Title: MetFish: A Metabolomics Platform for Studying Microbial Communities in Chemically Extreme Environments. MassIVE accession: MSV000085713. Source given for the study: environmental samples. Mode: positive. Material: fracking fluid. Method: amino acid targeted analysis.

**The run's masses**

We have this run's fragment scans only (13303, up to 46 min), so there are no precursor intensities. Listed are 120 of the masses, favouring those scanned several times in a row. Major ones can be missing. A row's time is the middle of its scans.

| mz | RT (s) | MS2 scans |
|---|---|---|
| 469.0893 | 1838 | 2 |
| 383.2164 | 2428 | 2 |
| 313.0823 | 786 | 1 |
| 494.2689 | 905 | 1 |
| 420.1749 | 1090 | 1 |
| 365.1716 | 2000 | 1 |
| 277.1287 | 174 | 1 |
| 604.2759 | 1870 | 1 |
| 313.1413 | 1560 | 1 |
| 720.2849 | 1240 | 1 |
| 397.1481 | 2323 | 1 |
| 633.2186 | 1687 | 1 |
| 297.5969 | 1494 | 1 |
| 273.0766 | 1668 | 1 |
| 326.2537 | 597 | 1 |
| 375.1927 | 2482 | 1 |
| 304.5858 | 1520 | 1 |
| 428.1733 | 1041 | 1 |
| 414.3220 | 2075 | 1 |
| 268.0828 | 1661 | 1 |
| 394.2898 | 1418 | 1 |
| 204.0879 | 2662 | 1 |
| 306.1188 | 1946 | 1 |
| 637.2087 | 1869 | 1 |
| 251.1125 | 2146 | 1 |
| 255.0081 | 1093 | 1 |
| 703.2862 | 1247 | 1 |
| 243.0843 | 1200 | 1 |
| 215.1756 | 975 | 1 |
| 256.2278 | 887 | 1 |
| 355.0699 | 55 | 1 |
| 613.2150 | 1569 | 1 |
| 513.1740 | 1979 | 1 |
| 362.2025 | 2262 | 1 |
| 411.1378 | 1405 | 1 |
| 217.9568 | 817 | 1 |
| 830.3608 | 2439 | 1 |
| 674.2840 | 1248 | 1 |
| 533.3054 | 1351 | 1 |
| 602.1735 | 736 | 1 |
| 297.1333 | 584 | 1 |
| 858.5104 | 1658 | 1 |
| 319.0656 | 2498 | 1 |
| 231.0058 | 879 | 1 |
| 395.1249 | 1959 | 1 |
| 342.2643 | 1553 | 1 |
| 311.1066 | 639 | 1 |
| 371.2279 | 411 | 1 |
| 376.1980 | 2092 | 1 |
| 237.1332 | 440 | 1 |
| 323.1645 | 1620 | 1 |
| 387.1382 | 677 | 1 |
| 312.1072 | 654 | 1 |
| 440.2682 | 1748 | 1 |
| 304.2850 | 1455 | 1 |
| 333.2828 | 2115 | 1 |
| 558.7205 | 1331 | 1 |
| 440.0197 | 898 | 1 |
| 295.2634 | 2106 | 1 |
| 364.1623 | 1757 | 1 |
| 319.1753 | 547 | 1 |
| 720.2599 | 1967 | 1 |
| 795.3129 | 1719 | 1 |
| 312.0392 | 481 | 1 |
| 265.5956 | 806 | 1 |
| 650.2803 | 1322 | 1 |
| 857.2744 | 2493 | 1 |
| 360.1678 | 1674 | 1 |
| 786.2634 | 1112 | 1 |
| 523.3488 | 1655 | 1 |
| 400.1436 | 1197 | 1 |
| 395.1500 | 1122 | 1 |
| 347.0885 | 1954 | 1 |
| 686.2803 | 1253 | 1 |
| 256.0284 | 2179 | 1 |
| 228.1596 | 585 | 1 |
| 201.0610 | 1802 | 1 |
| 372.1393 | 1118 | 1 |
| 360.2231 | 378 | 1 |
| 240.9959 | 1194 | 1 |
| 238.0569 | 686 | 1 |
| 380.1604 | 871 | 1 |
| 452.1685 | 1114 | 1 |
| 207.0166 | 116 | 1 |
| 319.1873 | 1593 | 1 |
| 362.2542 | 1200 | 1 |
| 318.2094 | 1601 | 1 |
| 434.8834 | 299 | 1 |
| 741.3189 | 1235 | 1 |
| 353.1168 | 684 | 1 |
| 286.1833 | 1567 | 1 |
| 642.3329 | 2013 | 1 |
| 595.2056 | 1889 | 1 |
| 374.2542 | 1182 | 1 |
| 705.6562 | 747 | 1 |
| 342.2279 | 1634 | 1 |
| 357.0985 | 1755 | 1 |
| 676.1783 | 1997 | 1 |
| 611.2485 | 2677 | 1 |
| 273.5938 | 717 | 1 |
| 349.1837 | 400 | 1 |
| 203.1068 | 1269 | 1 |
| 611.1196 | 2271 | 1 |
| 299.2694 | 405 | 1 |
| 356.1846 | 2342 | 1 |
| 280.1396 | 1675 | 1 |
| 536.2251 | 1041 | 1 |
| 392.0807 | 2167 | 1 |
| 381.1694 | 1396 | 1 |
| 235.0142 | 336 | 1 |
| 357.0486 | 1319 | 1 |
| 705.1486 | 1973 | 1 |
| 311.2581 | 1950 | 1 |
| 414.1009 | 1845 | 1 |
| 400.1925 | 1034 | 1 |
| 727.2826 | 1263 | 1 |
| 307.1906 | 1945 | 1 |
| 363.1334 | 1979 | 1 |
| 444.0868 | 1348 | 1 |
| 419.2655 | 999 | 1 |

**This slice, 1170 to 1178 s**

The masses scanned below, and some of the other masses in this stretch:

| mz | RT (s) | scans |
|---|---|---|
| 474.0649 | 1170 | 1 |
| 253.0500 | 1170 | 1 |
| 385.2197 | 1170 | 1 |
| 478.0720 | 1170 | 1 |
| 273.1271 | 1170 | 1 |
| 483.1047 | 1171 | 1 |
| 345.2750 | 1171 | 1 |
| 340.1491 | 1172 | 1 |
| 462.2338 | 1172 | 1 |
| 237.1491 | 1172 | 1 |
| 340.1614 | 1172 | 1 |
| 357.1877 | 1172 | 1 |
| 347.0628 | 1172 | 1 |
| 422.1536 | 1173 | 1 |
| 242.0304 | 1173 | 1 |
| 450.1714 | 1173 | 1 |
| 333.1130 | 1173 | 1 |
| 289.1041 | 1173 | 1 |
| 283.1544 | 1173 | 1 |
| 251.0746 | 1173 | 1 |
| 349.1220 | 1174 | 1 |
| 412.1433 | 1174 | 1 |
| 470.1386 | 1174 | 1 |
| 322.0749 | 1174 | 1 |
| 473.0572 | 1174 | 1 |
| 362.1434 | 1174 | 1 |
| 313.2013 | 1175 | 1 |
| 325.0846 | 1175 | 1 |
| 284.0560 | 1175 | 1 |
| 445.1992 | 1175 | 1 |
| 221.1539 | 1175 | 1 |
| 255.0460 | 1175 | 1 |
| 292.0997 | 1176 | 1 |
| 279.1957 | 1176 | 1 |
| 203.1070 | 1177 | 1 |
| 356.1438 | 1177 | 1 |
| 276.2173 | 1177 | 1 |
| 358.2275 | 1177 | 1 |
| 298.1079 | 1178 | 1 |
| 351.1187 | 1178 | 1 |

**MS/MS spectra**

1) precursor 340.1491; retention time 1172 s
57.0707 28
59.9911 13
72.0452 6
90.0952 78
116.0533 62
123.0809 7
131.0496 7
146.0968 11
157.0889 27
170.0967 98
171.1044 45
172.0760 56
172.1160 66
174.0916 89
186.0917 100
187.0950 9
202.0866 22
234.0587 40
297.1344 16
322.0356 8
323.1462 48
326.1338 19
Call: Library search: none. No confident formula. Fragments with one fitting formula: 146.0968 C10H12N+, 123.0809 C8H11O+, 72.0452 C3H6NO+, 57.0707 C4H9+.

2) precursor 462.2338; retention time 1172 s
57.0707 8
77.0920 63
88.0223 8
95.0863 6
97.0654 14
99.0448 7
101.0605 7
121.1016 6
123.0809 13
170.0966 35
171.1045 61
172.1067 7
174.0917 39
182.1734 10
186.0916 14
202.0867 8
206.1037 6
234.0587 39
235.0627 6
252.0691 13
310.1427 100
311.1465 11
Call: Best ion formula, uncertain: C21H36NO10+. This spectrum alone may not be enough to confirm it. Confidence 0.79.
Peaks:
- 310.1427 C16H22O6+•
- 206.1037 C8H16NO5+
- 202.0867 C12H12NO2+
- 186.0916 C12H12NO+
- 123.0809 C8H11O+
- 121.1016 C9H13+
- 101.0605 C5H9O2+
- 99.0448 C5H7O2+
- 97.0654 C6H9O+
- 95.0863 C7H11+
- 57.0707 C4H9+

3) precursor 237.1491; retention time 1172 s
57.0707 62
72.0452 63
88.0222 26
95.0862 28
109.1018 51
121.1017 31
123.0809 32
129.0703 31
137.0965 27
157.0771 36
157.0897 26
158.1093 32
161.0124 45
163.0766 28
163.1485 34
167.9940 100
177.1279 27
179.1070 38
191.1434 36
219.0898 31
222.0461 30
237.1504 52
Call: Ion formula C14H21O3+; adduct and structure open. Confidence 0.99.
Peaks:
- 237.1504 C14H21O3+ precursor
- 191.1434 C13H19O+ (CH2O2 lost)
- 179.1070 C11H15O2+ (C3H6O lost)
- 177.1279 C12H17O+ (C2H4O2 lost)
- 163.1485 C12H19+ (C2H2O3 lost)
- 163.0766 C10H11O2+ (C4H10O lost)
- 158.1093 C12H14+•
- 137.0965 C9H13O+
- 129.0703 C10H9+
- 123.0809 C8H11O+
- 121.1017 C9H13+
- 109.1018 C8H13+
- 95.0862 C7H11+
- 57.0707 C4H9+

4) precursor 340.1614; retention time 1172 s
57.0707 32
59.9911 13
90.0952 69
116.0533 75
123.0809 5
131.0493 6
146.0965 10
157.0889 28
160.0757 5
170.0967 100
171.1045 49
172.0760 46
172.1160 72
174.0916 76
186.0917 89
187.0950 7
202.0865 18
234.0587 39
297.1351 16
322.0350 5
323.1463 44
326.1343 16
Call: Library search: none. Ranked ion formulas (unconfirmed): C13H26NO9+, score 0.11. Fragments with one fitting formula: 146.0965 C10H12N+, 123.0809 C8H11O+, 57.0707 C4H9+.

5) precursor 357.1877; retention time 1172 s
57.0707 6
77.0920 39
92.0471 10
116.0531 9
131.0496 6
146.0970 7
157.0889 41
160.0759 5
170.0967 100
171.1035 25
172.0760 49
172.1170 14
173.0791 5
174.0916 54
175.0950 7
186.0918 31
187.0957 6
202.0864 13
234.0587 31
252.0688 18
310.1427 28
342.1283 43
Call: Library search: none. No confident formula. Fragments with one fitting formula: 146.0970 C10H12N+, 57.0707 C4H9+.

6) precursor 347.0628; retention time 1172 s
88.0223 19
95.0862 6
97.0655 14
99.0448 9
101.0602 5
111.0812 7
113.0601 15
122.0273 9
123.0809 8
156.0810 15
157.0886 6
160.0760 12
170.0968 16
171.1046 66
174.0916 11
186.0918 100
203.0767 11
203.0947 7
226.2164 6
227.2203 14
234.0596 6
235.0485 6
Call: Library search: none. Ranked ion formulas (unconfirmed): C17H16ClN2O2S+, score 0.09. Fragments with one fitting formula: 156.0810 C11H10N+, 123.0809 C8H11O+, 113.0601 C6H9O2+, 111.0812 C7H11O+, 101.0602 C5H9O2+, 99.0448 C5H7O2+, 97.0655 C6H9O+, 95.0862 C7H11+.

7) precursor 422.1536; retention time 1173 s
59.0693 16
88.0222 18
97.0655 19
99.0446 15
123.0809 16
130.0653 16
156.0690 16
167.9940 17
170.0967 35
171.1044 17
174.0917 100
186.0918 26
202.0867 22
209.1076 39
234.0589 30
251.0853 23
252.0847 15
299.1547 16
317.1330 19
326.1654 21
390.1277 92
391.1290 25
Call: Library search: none. Ranked ion formulas (unconfirmed): C23H24N3O3S+, score 0.77. Top candidate: [M+H]+ of C23H23N3O3S. Under C23H24N3O3S+: peaks explained: 390.1277 C22H20N3O2S+, 317.1330 C17H21N2O2S+, 299.1547 C21H19N2+, 252.0847 C16H14NS+, 251.0853 C12H15N2O2S+, 234.0589 C12H12NO2S+, 209.1076 C14H13N2+, 202.0867 C12H12NO2+, 186.0918 C12H12NO+, 130.0653 C9H8N+, 123.0809 C8H11O+, 99.0446 C5H7O2+, 97.0655 C6H9O+, 88.0222 C3H6NS+. Mass differences fit CH4O to 390.1277.

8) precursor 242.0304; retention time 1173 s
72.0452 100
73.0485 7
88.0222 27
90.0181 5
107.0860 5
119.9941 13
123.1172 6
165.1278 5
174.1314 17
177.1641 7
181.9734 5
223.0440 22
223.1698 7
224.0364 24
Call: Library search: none. Ranked ion formulas (unconfirmed): C10H12NO2S2+, score 0.39. Fragments with one fitting formula: 72.0452 C3H6NO+.

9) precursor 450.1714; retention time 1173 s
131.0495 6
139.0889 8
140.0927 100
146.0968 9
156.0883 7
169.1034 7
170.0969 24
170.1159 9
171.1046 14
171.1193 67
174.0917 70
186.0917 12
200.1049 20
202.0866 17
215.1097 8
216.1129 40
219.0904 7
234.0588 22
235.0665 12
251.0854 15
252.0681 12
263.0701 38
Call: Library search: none. No confident formula. Fragments with one fitting formula: 146.0968 C10H12N+.

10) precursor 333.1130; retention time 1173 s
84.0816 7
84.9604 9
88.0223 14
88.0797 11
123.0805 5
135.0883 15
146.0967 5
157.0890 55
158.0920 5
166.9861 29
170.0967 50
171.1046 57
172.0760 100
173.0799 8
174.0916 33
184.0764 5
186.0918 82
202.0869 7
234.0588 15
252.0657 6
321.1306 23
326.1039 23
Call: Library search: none. No confident formula. Fragments with one fitting formula: 84.0816 C5H10N+.

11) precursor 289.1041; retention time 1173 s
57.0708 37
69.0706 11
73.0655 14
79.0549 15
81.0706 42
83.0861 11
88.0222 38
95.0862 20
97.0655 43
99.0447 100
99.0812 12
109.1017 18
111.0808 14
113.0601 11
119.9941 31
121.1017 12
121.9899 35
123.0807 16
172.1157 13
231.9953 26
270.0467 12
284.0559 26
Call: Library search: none. Ranked ion formulas (unconfirmed): C12H21N2O2S2+, score 0.33. Fragments with one fitting formula: 121.1017 C9H13+, 113.0601 C6H9O2+, 111.0808 C7H11O+, 109.1017 C8H13+, 99.0812 C6H11O+, 99.0447 C5H7O2+, 97.0655 C6H9O+, 95.0862 C7H11+, 83.0861 C6H11+, 81.0706 C6H9+, 79.0549 C6H7+, 73.0655 C4H9O+, 69.0706 C5H9+, 57.0708 C4H9+.

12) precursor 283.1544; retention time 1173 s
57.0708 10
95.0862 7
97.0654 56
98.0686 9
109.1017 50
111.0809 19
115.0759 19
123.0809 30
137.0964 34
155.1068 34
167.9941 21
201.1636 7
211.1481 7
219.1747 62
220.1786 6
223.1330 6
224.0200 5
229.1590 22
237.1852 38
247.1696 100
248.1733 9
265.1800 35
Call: Ion formula C15H23O5+; adduct and structure open.

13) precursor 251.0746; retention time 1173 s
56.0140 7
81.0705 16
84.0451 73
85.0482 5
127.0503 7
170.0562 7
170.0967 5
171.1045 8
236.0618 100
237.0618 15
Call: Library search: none. No confident formula. Fragments with one fitting formula: 170.0562 C6H8N3O3+, 127.0503 C5H7N2O2+, 84.0451 C4H6NO+, 81.0705 C6H9+, 56.0140 C2H2NO+.

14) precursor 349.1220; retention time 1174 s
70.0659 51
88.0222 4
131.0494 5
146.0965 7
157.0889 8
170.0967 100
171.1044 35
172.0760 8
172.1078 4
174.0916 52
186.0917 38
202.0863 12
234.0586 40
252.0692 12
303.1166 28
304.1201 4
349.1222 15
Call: [M+H]+ of C17H20N2O4S; a weak lead is CN(C)c1cccc2c(S(=O)(=O)N3CCCC3C(=O)O)cccc12 or something close to it. Confidence 0.52. Likely class: Naphthalenes.
Peaks:
- 349.1222 C17H21N2O4S+ precursor
- 303.1166 C16H19N2O2S+ (CH2O2 lost)
- 252.0692 C12H14NO3S+ (C5H7NO lost)
- 234.0586 C12H12NO2S+
- 202.0863 C12H12NO2+
- 186.0917 C12H12NO+
- 172.0760 C11H10NO+
- 146.0965 C10H12N+
- 131.0494 C9H7O+
- 88.0222 C3H6NS+
- 70.0659 C4H8N+
Structure candidates for C17H20N2O4S [M+H]+, most likely first:
- CN(C)c1cccc2c(S(=O)(=O)N3CCCC3C(=O)O)cccc12, p=0.36
- something else, p=0.64

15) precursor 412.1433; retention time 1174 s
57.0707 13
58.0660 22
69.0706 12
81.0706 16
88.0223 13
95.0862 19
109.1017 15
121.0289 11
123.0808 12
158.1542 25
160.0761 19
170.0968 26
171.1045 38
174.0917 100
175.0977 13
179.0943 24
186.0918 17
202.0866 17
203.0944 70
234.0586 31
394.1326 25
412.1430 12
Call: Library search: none. Ranked ion formulas (unconfirmed): C19H26NO7S+, score 0.88. Top candidate: [M+H]+ of C19H25NO7S. Under C19H26NO7S+: fragments: 394.1326 C19H24NO6S+, 234.0586 C12H12NO2S+, 202.0866 C12H12NO2+, 186.0918 C12H12NO+, 160.0761 C10H10NO+, 158.1542 C9H20NO+, 123.0808 C8H11O+, 121.0289 C7H5O2+, 109.1017 C8H13+, 95.0862 C7H11+, 88.0223 C3H6NS+, 81.0706 C6H9+, 69.0706 C5H9+, 58.0660 C3H8N+, 57.0707 C4H9+.

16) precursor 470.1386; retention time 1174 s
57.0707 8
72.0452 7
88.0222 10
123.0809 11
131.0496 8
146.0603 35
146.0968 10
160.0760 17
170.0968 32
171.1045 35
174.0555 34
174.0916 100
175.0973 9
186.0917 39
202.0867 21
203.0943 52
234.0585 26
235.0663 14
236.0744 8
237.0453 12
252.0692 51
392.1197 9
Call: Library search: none. Ranked ion formulas (unconfirmed): C23H24N3O6S+, score 0.53. Top candidate: [M+H]+ of C23H23N3O6S. Under C23H24N3O6S+: assigned ions: 392.1197 C19H22NO6S+, 236.0744 C12H14NO2S+, 234.0585 C12H12NO2S+, 202.0867 C12H12NO2+, 186.0917 C12H12NO+, 174.0555 C10H8NO2+, 160.0760 C10H10NO+, 146.0968 C10H12N+, 146.0603 C9H8NO+, 131.0496 C9H7O+, 123.0809 C8H11O+, 88.0222 C3H6NS+, 72.0452 C3H6NO+, 57.0707 C4H9+.

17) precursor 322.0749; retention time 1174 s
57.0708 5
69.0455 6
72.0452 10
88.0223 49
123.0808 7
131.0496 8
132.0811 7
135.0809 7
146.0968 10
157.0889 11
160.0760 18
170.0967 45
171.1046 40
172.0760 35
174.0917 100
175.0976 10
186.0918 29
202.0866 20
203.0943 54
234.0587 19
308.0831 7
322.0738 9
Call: Ion C15H16NO5S+, likely [M+H]+ of C15H15NO5S; structure open. Confidence 0.78.
Peaks:
- 322.0738 C15H16NO5S+ precursor
- 234.0587 C12H12NO2S+ (C3H4O3 lost)
- 203.0943 C12H13NO2+•
- 202.0866 C12H12NO2+
- 186.0918 C12H12NO+
- 172.0760 C11H10NO+
- 160.0760 C10H10NO+
- 157.0889 C11H11N+•
- 146.0968 C10H12N+
- 135.0809 C9H11O+
- 132.0811 C9H10N+
- 131.0496 C9H7O+
- 123.0808 C8H11O+
- 88.0223 C3H6NS+
- 72.0452 C3H6NO+
- 57.0708 C4H9+

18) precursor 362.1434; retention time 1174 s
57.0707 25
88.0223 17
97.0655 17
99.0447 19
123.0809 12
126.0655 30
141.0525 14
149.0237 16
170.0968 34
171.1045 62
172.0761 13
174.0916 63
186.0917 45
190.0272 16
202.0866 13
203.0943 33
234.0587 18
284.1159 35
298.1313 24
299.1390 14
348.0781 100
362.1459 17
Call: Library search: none. No confident formula. Fragments with one fitting formula: 123.0809 C8H11O+, 99.0447 C5H7O2+, 97.0655 C6H9O+, 57.0707 C4H9+.

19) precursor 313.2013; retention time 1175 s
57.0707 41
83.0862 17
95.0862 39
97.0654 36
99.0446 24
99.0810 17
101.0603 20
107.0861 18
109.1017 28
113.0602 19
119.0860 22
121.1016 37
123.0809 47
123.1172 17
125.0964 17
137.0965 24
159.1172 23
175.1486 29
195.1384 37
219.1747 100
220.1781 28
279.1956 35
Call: Best ion formula, uncertain: C17H29O5+. Confidence 0.60.
Peaks:
- 219.1747 C15H23O+ (C2H6O4 lost)
- 195.1384 C12H19O2+
- 175.1486 C13H19+
- 159.1172 C12H15+
- 137.0965 C9H13O+
- 125.0964 C8H13O+
- 123.1172 C9H15+
- 123.0809 C8H11O+
- 121.1016 C9H13+
- 119.0860 C9H11+
- 113.0602 C6H9O2+
- 109.1017 C8H13+
- 107.0861 C8H11+
- 101.0603 C5H9O2+
- 99.0810 C6H11O+
- 99.0446 C5H7O2+
- 97.0654 C6H9O+
- 95.0862 C7H11+
- 83.0862 C6H11+
- 57.0707 C4H9+
Structure candidates for C17H28O5 [M+H]+, most likely first:
- Methynolide, CCC1OC(=O)C(C)C(O)C(C)CC(C)C(=O)C=CC1(C)O, p=0.13
- Neomethynolide, CC1CC(C)C(O)C(C)C(=O)OC(C(C)O)C(C)C=CC1=O, p=0.06
- Dihydrobotrydial, CC(=O)OC1CC(C)C2C(O)OCC3(C)CC(C)(C)C1C23O, p=0.04
- something else, p=0.77

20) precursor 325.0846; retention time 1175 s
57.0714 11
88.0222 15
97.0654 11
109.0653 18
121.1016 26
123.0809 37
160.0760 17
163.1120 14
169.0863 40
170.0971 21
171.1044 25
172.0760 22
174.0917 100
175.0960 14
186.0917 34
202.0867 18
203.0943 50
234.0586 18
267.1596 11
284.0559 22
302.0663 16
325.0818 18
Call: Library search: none. No confident formula. Fragments with one fitting formula: 123.0809 C8H11O+, 121.1016 C9H13+, 109.0653 C7H9O+, 97.0654 C6H9O+.

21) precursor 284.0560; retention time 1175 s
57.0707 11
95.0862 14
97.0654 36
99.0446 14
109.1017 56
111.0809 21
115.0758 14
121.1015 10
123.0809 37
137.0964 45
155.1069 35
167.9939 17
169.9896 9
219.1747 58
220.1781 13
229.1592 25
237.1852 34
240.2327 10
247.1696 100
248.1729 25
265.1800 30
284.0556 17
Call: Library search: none. No confident formula. Fragments with one fitting formula: 99.0446 C5H7O2+, 57.0707 C4H9+.

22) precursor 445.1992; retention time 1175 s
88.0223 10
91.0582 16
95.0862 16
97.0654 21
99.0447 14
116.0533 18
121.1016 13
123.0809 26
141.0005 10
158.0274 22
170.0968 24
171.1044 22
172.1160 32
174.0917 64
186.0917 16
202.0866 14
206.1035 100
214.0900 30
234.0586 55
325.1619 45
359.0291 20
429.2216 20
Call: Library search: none. No confident formula. Fragments with one fitting formula: 123.0809 C8H11O+, 121.1016 C9H13+, 99.0447 C5H7O2+, 97.0654 C6H9O+, 95.0862 C7H11+.

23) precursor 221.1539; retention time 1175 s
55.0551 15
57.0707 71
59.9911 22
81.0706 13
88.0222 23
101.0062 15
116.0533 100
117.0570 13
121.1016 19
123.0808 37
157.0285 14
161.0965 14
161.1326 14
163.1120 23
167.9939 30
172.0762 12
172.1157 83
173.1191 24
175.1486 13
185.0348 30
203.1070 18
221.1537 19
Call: Ion formula C14H21O2+; adduct and structure open. Much of the strong signal is not assigned to this ion.

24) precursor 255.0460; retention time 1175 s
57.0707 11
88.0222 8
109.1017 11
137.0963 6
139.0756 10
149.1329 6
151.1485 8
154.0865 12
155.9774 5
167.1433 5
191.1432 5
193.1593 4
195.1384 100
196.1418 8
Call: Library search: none. No confident formula. Fragments with one fitting formula: 57.0707 C4H9+.

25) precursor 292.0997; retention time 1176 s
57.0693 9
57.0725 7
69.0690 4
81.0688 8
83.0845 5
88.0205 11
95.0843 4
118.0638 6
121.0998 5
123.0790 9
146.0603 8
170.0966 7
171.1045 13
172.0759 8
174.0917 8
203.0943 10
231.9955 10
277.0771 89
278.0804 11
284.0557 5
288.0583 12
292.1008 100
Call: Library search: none. Ranked ion formulas (unconfirmed): C15H18NO3S+, score 0.15.

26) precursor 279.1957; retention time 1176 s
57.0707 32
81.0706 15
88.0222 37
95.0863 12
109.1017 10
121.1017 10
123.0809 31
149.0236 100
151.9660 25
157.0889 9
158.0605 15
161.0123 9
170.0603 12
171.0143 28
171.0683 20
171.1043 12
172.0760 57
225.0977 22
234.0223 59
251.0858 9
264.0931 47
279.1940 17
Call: Ion formula C17H27O3+; adduct and structure open.

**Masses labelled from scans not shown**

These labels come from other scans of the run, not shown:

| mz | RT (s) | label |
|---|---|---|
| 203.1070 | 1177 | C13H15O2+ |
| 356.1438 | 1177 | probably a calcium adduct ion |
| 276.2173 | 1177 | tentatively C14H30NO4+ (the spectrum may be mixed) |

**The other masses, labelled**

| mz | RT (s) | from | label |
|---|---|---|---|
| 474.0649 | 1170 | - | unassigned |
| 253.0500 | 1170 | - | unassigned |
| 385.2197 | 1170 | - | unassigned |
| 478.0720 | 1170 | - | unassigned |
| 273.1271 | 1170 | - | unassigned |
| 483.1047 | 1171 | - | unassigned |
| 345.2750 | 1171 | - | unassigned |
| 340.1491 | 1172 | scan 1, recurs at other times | unassigned (perhaps background, or a peak's tail) |
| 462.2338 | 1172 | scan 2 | tentatively C21H36NO10+ |
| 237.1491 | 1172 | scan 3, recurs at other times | C14H21O3+ (perhaps background, or a peak's tail) |
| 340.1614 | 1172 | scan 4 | unassigned |
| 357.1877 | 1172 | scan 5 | unassigned |
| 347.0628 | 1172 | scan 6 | unassigned |
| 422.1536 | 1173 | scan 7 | unassigned |
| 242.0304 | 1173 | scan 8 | unassigned |
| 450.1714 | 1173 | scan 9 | unassigned |
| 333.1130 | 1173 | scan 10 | unassigned |
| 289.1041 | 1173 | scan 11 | unassigned |
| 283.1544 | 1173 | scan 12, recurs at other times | probably C15H23O5+ (perhaps background, or a peak's tail) |
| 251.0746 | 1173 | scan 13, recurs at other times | unassigned (perhaps background, or a peak's tail) |
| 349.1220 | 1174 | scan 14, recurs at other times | tentatively CN(C)c1cccc2c(S(=O)(=O)N3CCCC3C(=O)O)cccc12 or an isomer, C17H20N2O4S [M+H]+ (perhaps background, or a peak's tail) |
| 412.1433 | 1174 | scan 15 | unassigned |
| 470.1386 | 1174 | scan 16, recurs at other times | unassigned (perhaps background, or a peak's tail) |
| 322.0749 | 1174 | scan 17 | probably C15H15NO5S [M+H]+ |
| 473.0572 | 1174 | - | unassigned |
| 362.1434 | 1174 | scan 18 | unassigned |
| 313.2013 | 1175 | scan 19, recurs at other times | tentatively C17H29O5+ (perhaps background, or a peak's tail) |
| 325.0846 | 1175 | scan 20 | unassigned |
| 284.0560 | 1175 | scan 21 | unassigned |
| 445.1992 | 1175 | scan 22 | unassigned |
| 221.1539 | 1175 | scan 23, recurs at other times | probably C14H21O2+ (the spectrum may be mixed) (perhaps background, or a peak's tail) |
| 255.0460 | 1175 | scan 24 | unassigned |
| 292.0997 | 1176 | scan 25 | unassigned |
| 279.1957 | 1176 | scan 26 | probably C17H27O3+ |
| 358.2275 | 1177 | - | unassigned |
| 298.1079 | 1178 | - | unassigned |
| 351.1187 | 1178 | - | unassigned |